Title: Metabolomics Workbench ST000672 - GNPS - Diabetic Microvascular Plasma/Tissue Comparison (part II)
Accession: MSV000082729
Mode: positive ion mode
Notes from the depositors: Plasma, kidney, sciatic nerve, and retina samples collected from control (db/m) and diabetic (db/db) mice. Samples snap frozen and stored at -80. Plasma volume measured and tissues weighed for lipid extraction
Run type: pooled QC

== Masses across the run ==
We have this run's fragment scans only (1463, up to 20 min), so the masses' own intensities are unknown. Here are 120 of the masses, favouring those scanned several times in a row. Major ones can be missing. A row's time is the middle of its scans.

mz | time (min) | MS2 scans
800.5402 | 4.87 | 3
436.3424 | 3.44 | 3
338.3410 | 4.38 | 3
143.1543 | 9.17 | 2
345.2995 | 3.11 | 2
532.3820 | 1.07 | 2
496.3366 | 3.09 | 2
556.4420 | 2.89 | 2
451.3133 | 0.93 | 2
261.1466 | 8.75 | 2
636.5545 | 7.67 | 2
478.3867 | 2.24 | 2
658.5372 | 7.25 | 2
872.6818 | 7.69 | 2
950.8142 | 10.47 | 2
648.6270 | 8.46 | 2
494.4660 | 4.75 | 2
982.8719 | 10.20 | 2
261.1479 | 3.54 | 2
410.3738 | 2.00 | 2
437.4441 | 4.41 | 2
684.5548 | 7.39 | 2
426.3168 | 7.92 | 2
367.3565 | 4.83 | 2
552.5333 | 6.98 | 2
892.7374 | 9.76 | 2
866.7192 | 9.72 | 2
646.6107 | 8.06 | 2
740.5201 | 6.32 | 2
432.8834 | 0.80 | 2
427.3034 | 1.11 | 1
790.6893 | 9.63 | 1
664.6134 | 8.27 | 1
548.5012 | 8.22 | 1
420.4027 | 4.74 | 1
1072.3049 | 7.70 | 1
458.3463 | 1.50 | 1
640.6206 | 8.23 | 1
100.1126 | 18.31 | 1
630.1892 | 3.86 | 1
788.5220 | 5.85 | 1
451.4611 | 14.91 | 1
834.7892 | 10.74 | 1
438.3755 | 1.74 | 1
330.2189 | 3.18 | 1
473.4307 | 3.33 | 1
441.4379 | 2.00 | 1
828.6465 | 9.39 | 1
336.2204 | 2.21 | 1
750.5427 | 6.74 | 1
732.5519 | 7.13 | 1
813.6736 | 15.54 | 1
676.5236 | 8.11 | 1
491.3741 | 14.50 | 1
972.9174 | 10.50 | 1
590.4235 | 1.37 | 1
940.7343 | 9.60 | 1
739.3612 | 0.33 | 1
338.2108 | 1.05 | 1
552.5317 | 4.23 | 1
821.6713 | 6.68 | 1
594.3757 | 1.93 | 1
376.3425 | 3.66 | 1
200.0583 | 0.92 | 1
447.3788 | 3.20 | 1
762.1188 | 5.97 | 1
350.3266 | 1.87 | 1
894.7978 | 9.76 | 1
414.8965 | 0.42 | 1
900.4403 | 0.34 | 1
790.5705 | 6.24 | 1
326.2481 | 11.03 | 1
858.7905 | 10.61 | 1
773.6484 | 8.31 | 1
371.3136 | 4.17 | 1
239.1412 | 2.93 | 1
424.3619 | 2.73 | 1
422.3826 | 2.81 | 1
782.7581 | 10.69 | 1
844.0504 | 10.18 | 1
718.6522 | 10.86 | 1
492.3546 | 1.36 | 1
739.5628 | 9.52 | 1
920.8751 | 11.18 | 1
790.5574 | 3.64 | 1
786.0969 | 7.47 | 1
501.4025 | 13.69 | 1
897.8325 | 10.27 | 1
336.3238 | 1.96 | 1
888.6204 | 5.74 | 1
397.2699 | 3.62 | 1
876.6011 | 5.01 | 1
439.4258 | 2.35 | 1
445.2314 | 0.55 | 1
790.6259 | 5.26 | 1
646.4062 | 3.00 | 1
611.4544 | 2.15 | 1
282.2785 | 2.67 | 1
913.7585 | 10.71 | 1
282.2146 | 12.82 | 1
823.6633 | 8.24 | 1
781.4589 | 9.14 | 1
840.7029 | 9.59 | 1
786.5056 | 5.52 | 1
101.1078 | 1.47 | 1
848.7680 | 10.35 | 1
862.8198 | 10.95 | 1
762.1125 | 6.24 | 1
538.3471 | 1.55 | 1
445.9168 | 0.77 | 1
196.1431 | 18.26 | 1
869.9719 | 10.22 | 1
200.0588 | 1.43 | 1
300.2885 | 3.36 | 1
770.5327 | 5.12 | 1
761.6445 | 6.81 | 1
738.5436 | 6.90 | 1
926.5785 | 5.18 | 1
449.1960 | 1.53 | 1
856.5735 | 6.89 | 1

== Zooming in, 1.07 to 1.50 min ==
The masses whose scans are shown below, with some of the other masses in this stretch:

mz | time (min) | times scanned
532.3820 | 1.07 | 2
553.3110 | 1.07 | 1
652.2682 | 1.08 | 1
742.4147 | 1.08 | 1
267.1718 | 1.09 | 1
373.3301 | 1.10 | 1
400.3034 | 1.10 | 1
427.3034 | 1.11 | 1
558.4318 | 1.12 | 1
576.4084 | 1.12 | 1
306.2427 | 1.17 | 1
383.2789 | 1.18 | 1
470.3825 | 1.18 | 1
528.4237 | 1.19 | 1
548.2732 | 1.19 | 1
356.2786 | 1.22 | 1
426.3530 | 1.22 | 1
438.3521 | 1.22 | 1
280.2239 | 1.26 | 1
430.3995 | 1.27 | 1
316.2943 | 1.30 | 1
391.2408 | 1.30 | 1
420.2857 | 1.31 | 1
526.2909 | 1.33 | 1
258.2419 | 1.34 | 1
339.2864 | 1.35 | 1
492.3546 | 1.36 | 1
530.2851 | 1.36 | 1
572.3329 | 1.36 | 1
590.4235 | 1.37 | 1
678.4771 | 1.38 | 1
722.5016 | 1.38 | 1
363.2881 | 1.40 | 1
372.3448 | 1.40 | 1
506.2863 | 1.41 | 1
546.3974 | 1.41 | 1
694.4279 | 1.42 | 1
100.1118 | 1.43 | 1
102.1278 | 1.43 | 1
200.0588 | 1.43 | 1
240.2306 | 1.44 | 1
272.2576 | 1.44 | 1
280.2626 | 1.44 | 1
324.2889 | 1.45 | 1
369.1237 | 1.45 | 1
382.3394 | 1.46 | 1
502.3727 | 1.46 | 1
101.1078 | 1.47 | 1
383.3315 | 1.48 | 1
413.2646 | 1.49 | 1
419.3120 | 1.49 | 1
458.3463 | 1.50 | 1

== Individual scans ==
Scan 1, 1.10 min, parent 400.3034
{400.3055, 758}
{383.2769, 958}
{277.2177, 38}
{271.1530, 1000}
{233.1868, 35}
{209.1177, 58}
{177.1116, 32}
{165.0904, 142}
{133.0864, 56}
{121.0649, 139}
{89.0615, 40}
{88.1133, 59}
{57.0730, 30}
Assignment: Tentatively Triton X-45(n=4), CC(C)(C)CC(C)(C)c1ccc(OCCOCCOCCOCCO)cc1 (C22H38O5, [M+NH4]+). Likely class: Benzene and substituted derivatives.
Ranked candidates for C22H38O5 [M+NH4]+:
- Triton X-45(n=4), CC(C)(C)CC(C)(C)c1ccc(OCCOCCOCCOCCO)cc1: 0.69
- CCCCCC(C)(C)c1ccc(OCCOCCOCCOCCO)cc1: 0.03
- other: 0.28
Peak formulas, by exact mass:
- m/z 121.0649 C8H9O+
- m/z 165.0904 C10H13O2+
- m/z 209.1177 C12H17O3+
- m/z 271.1530 C14H23O5+
- m/z 383.2769 C22H39O5+ loss of NH3
- m/z 400.3055 C22H42NO5+ precursor

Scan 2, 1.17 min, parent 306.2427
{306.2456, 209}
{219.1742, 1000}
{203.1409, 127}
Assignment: Tentative formulas, best first: C19H32NO2+ 0.39. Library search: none.

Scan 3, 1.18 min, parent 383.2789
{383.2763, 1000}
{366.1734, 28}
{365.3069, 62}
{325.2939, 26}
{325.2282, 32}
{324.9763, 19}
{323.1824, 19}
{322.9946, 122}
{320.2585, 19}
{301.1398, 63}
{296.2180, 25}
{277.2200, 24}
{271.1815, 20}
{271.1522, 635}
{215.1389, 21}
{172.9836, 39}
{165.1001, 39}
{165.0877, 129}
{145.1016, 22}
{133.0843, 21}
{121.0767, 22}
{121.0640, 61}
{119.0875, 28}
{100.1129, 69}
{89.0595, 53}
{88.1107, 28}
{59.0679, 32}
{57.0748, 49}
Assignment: Elutes with scan 1, and the two masses fit one molecule, C22H38O5, as [M+NH4]+ there and [M+H]+ here. From this scan alone: Low-mass fragments fit 100.1129 C6H14N+, 89.0595 C4H9O2+. No formula scored well. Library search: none.

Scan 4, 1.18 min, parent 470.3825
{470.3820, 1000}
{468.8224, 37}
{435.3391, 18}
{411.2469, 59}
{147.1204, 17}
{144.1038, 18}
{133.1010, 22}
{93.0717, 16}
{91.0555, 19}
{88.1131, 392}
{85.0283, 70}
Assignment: Ion formula probably C27H52NO5+. This scan alone may not settle the call.
Peak formulas, by exact mass:
- m/z 85.0283 C4H5O2+
- m/z 133.1010 C10H13+
- m/z 470.3820 C27H52NO5+ precursor

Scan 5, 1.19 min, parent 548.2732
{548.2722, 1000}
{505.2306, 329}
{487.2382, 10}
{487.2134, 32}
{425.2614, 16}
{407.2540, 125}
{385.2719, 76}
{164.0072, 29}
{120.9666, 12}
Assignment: A weak lead: LPE 22:6, C27H44NO7P, [M+Na]+.
Peak formulas, by exact mass:
- m/z 505.2306 C25H39NaO7P+ loss of C2H5N
- m/z 548.2722 C27H44NNaO7P+ precursor

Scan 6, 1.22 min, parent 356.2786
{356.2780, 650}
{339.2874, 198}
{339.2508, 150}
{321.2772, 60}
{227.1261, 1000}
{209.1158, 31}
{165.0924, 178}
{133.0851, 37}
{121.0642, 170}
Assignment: Ion formula C20H38NO4+; adduct and structure open. This scan alone may not settle the call.

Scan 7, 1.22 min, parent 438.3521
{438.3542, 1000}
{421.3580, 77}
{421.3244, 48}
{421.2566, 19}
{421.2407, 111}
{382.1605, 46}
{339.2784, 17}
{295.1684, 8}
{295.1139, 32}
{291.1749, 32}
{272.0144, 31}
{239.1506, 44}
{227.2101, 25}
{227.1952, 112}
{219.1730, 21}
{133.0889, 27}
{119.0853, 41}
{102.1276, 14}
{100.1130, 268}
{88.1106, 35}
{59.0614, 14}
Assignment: Low-mass fragments fit 119.0853 C9H11+, 102.1276 C6H16N+, 100.1130 C6H14N+, 59.0614 C2H7N2+. No formula scored well. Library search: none.

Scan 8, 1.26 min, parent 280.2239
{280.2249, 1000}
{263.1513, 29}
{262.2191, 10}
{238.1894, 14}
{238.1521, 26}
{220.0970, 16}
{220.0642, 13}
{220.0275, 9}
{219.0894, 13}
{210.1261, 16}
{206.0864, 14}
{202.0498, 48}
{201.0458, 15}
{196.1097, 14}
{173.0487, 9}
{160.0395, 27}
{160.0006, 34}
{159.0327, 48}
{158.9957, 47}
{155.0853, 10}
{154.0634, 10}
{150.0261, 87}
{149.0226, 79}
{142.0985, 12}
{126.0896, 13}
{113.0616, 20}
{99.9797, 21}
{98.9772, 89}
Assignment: Ion formula probably C15H31NNaO2+. This ion alone may not settle the call.

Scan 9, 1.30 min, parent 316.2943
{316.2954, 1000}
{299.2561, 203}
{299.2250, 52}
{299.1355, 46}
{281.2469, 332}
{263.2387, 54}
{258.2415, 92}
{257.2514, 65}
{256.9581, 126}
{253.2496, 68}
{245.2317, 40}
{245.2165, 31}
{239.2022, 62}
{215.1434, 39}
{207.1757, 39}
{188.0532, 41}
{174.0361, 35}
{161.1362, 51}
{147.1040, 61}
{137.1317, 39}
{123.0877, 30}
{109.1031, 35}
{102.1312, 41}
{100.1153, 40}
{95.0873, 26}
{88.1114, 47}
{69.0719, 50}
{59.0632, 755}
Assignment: Low-mass fragments fit 88.1114 C5H14N+. No formula scored well. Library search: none.

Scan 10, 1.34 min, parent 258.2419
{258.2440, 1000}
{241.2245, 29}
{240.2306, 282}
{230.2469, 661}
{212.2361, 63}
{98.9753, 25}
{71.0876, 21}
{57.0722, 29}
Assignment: Ion formula probably C15H32NO2+. This scan alone may not settle the call.
Peak formulas, by exact mass:
- m/z 212.2361 C14H30N+ loss of CH2O2
- m/z 230.2469 C14H32NO+ loss of CO
- m/z 258.2440 C15H32NO2+ precursor

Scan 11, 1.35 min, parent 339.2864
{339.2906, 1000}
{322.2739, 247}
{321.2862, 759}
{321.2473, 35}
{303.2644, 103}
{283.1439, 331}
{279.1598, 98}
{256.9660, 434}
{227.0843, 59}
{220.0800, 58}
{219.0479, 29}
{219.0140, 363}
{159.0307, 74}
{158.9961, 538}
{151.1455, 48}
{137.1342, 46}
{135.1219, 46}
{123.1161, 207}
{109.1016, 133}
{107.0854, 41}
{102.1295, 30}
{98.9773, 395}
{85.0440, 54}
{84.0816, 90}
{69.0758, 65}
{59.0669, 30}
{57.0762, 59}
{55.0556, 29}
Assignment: Low-mass fragments fit 123.1161 C9H15+, 109.1016 C8H13+, 107.0854 C8H11+, 84.0816 C5H10N+. No formula scored well. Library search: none.

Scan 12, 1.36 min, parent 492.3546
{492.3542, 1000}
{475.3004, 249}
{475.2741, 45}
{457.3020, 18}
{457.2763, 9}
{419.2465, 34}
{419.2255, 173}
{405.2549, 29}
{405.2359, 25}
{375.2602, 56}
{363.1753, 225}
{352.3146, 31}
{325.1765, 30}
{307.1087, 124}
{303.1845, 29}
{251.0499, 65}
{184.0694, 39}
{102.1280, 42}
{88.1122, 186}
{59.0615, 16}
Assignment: Low-mass fragments fit 102.1280 C6H16N+, 88.1122 C5H14N+. No formula scored well. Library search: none.

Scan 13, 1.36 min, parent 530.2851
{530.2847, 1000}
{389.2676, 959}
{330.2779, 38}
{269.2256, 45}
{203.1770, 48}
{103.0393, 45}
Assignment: Ion formula C26H45NO8P+; adduct and structure open. Likely class: Glycerophospholipids.
Peak formulas, by exact mass:
- m/z 103.0393 C4H7O3+
- m/z 269.2256 C20H29+
- m/z 389.2676 C24H37O4+
- m/z 530.2847 C26H45NO8P+ precursor

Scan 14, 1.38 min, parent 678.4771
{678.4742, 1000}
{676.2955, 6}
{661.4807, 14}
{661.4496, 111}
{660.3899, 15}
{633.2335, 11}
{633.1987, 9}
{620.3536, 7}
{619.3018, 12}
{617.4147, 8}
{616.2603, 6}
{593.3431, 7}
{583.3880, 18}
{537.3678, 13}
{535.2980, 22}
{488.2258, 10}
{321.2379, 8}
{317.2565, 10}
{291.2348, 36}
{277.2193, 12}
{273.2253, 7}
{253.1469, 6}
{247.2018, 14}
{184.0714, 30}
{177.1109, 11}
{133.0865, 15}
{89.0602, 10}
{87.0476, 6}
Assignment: Ion formula probably C35H68NO11+. This scan alone may not settle the call.

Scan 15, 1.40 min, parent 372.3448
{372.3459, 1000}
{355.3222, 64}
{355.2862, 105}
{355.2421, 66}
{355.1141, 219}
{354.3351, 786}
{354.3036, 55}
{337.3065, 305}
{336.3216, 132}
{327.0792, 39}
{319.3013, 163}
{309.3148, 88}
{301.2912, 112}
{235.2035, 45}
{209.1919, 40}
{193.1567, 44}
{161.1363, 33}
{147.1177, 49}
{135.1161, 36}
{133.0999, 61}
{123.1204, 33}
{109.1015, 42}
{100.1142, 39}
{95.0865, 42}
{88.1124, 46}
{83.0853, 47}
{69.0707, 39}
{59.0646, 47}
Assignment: Ion formula C22H46NO3+; adduct and structure open.
Peak formulas, by exact mass:
- m/z 69.0707 C5H9+
- m/z 83.0853 C6H11+
- m/z 95.0865 C7H11+
- m/z 109.1015 C8H13+
- m/z 135.1161 C10H15+
- m/z 147.1177 C11H15+
- m/z 309.3148 C21H41O+ loss of CH5NO2
- m/z 319.3013 C22H39O+ loss of 2 H2O + NH3
- m/z 354.3351 C22H44NO2+ loss of H2O
- m/z 355.3222 C22H43O3+ loss of NH3
- m/z 372.3459 C22H46NO3+ precursor

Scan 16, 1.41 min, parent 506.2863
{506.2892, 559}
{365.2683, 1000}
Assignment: Ion formula C24H45NO8P+; adduct and structure open.
Peak formulas, by exact mass:
- m/z 365.2683 C22H37O4+
- m/z 506.2892 C24H45NO8P+ precursor

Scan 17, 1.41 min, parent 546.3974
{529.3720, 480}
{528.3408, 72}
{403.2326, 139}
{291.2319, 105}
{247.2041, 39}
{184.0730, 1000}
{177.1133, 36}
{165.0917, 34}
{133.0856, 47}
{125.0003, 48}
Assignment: Mass differences fit NH3 to 529.3720. No formula scored well. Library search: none.

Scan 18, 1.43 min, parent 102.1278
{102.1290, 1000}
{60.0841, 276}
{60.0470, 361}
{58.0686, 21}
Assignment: Ion formula probably C6H16N+.

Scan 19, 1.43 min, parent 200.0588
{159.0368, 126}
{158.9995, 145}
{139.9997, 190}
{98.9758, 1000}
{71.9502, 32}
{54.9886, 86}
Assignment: Likely calcium adduct ion: CaC7H14NO3+.

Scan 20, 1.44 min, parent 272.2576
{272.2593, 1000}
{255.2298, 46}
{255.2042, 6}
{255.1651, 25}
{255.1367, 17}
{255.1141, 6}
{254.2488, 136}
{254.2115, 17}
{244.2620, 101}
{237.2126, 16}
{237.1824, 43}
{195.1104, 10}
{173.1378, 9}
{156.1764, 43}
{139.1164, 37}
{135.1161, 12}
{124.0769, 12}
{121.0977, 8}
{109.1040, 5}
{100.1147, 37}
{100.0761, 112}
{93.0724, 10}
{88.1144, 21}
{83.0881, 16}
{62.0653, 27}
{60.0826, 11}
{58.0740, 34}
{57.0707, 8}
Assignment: Ion formula C16H34NO2+; adduct and structure open.

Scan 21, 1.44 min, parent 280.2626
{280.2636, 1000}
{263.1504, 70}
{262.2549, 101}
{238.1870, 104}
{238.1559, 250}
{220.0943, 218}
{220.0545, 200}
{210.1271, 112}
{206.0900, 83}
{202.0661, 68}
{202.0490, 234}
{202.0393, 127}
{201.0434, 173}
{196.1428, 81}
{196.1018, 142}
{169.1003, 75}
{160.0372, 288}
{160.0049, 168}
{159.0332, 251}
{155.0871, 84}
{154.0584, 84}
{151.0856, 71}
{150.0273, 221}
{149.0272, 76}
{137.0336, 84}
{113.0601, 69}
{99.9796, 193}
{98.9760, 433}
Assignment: Ion formula probably C18H34NO+.

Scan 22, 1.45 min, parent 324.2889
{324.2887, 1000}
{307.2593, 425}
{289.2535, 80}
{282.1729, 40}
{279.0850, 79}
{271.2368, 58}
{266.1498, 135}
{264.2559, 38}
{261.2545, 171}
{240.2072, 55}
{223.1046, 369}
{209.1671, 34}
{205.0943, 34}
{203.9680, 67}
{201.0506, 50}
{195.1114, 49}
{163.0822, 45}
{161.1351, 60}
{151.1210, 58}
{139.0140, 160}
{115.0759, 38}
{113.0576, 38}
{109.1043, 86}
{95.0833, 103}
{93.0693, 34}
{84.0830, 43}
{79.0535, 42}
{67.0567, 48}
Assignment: Ion formula probably C20H38NO2+.

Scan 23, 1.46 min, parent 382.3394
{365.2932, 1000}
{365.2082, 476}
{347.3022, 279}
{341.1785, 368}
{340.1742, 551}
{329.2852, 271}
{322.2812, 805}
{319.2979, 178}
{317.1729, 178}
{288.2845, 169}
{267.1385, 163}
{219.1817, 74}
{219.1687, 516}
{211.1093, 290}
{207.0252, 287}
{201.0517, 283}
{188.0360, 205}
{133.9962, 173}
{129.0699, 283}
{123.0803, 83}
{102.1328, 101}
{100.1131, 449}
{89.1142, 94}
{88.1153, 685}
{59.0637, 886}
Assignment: Mass differences fit H2O + NH3 to 347.3022. Low-mass fragments fit 129.0699 C10H9+. No formula scored well. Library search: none.

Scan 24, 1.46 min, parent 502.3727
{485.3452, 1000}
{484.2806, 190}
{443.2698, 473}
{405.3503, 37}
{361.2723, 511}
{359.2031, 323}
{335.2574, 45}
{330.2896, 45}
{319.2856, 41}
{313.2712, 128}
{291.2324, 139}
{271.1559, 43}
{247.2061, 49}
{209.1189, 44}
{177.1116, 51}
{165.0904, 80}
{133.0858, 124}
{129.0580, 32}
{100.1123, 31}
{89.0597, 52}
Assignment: Ion formula probably C27H52NO7+.

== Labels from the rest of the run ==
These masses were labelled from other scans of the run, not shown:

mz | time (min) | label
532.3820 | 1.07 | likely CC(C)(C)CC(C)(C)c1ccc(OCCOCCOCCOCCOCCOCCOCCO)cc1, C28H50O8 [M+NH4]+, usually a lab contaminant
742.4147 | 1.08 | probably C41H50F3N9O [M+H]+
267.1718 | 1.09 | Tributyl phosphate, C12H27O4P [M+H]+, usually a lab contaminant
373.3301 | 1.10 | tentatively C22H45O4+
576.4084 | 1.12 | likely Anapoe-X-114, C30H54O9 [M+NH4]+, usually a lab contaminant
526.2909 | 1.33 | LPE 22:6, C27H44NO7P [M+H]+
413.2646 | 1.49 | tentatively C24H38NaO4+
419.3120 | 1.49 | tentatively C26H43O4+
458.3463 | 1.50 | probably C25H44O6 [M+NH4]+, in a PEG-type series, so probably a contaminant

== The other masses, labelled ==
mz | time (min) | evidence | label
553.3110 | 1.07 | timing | probably [M+K]+ of the molecule that gives 532.3820 (C28H50O8), usually a lab contaminant
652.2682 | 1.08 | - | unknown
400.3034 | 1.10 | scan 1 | tentatively Triton X-45(n=4), C22H38O5 [M+NH4]+, usually a lab contaminant
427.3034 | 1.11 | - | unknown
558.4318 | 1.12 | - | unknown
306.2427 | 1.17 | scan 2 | unknown
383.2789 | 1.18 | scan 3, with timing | probably [M+H]+ of the molecule that gives 400.3034 (tentatively Triton X-45(n=4)), usually a lab contaminant
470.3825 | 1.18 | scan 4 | tentatively C27H52NO5+
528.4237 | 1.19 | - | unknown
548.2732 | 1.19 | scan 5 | tentatively LPE 22:6, C27H44NO7P [M+Na]+
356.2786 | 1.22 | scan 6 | probably C20H38NO4+, in a PEG-type series, so probably a contaminant
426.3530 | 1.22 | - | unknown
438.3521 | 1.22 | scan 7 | unknown
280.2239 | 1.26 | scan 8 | tentatively C15H31NNaO2+
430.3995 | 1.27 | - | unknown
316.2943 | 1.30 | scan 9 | unknown
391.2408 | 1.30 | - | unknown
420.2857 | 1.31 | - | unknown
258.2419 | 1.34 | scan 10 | tentatively C15H32NO2+
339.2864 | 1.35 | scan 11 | unknown
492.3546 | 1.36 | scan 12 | unknown
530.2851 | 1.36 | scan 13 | C26H45NO8P+
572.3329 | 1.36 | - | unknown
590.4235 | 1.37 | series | probably an ethoxylated polymer, one of a series with steps of C2H4O
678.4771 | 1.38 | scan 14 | tentatively C35H68NO11+
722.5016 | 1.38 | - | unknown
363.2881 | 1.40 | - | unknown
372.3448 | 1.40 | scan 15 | C22H46NO3+
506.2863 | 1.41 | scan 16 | C24H45NO8P+
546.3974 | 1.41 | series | probably an ethoxylated polymer, one of a series with steps of C2H4O
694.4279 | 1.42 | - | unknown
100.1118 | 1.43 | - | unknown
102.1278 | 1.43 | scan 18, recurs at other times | tentatively C6H16N+ (perhaps background, or a peak's tail)
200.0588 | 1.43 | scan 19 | probably a calcium adduct ion
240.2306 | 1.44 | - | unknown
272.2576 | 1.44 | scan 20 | probably C16H34NO2+
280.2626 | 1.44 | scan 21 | tentatively C18H34NO+
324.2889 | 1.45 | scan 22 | tentatively C20H38NO2+
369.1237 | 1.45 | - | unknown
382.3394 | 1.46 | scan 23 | unknown
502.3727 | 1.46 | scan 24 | tentatively C27H52NO7+, in a PEG-type series, so probably a contaminant
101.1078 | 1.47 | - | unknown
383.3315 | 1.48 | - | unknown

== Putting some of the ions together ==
- At 1.07 min, 2 masses probably come from one molecule, likely CC(C)(C)CC(C)(C)c1ccc(OCCOCCOCCOCCOCCOCCOCCO)cc1 (C28H50O8), usually a lab contaminant: 532.3820 [M+NH4]+ and 553.3110 [M+K]+.
- At 1.10 min, 2 masses probably come from one molecule, tentatively Triton X-45(n=4) (C22H38O5), usually a lab contaminant: 400.3034 [M+NH4]+ and 383.2789 [M+H]+.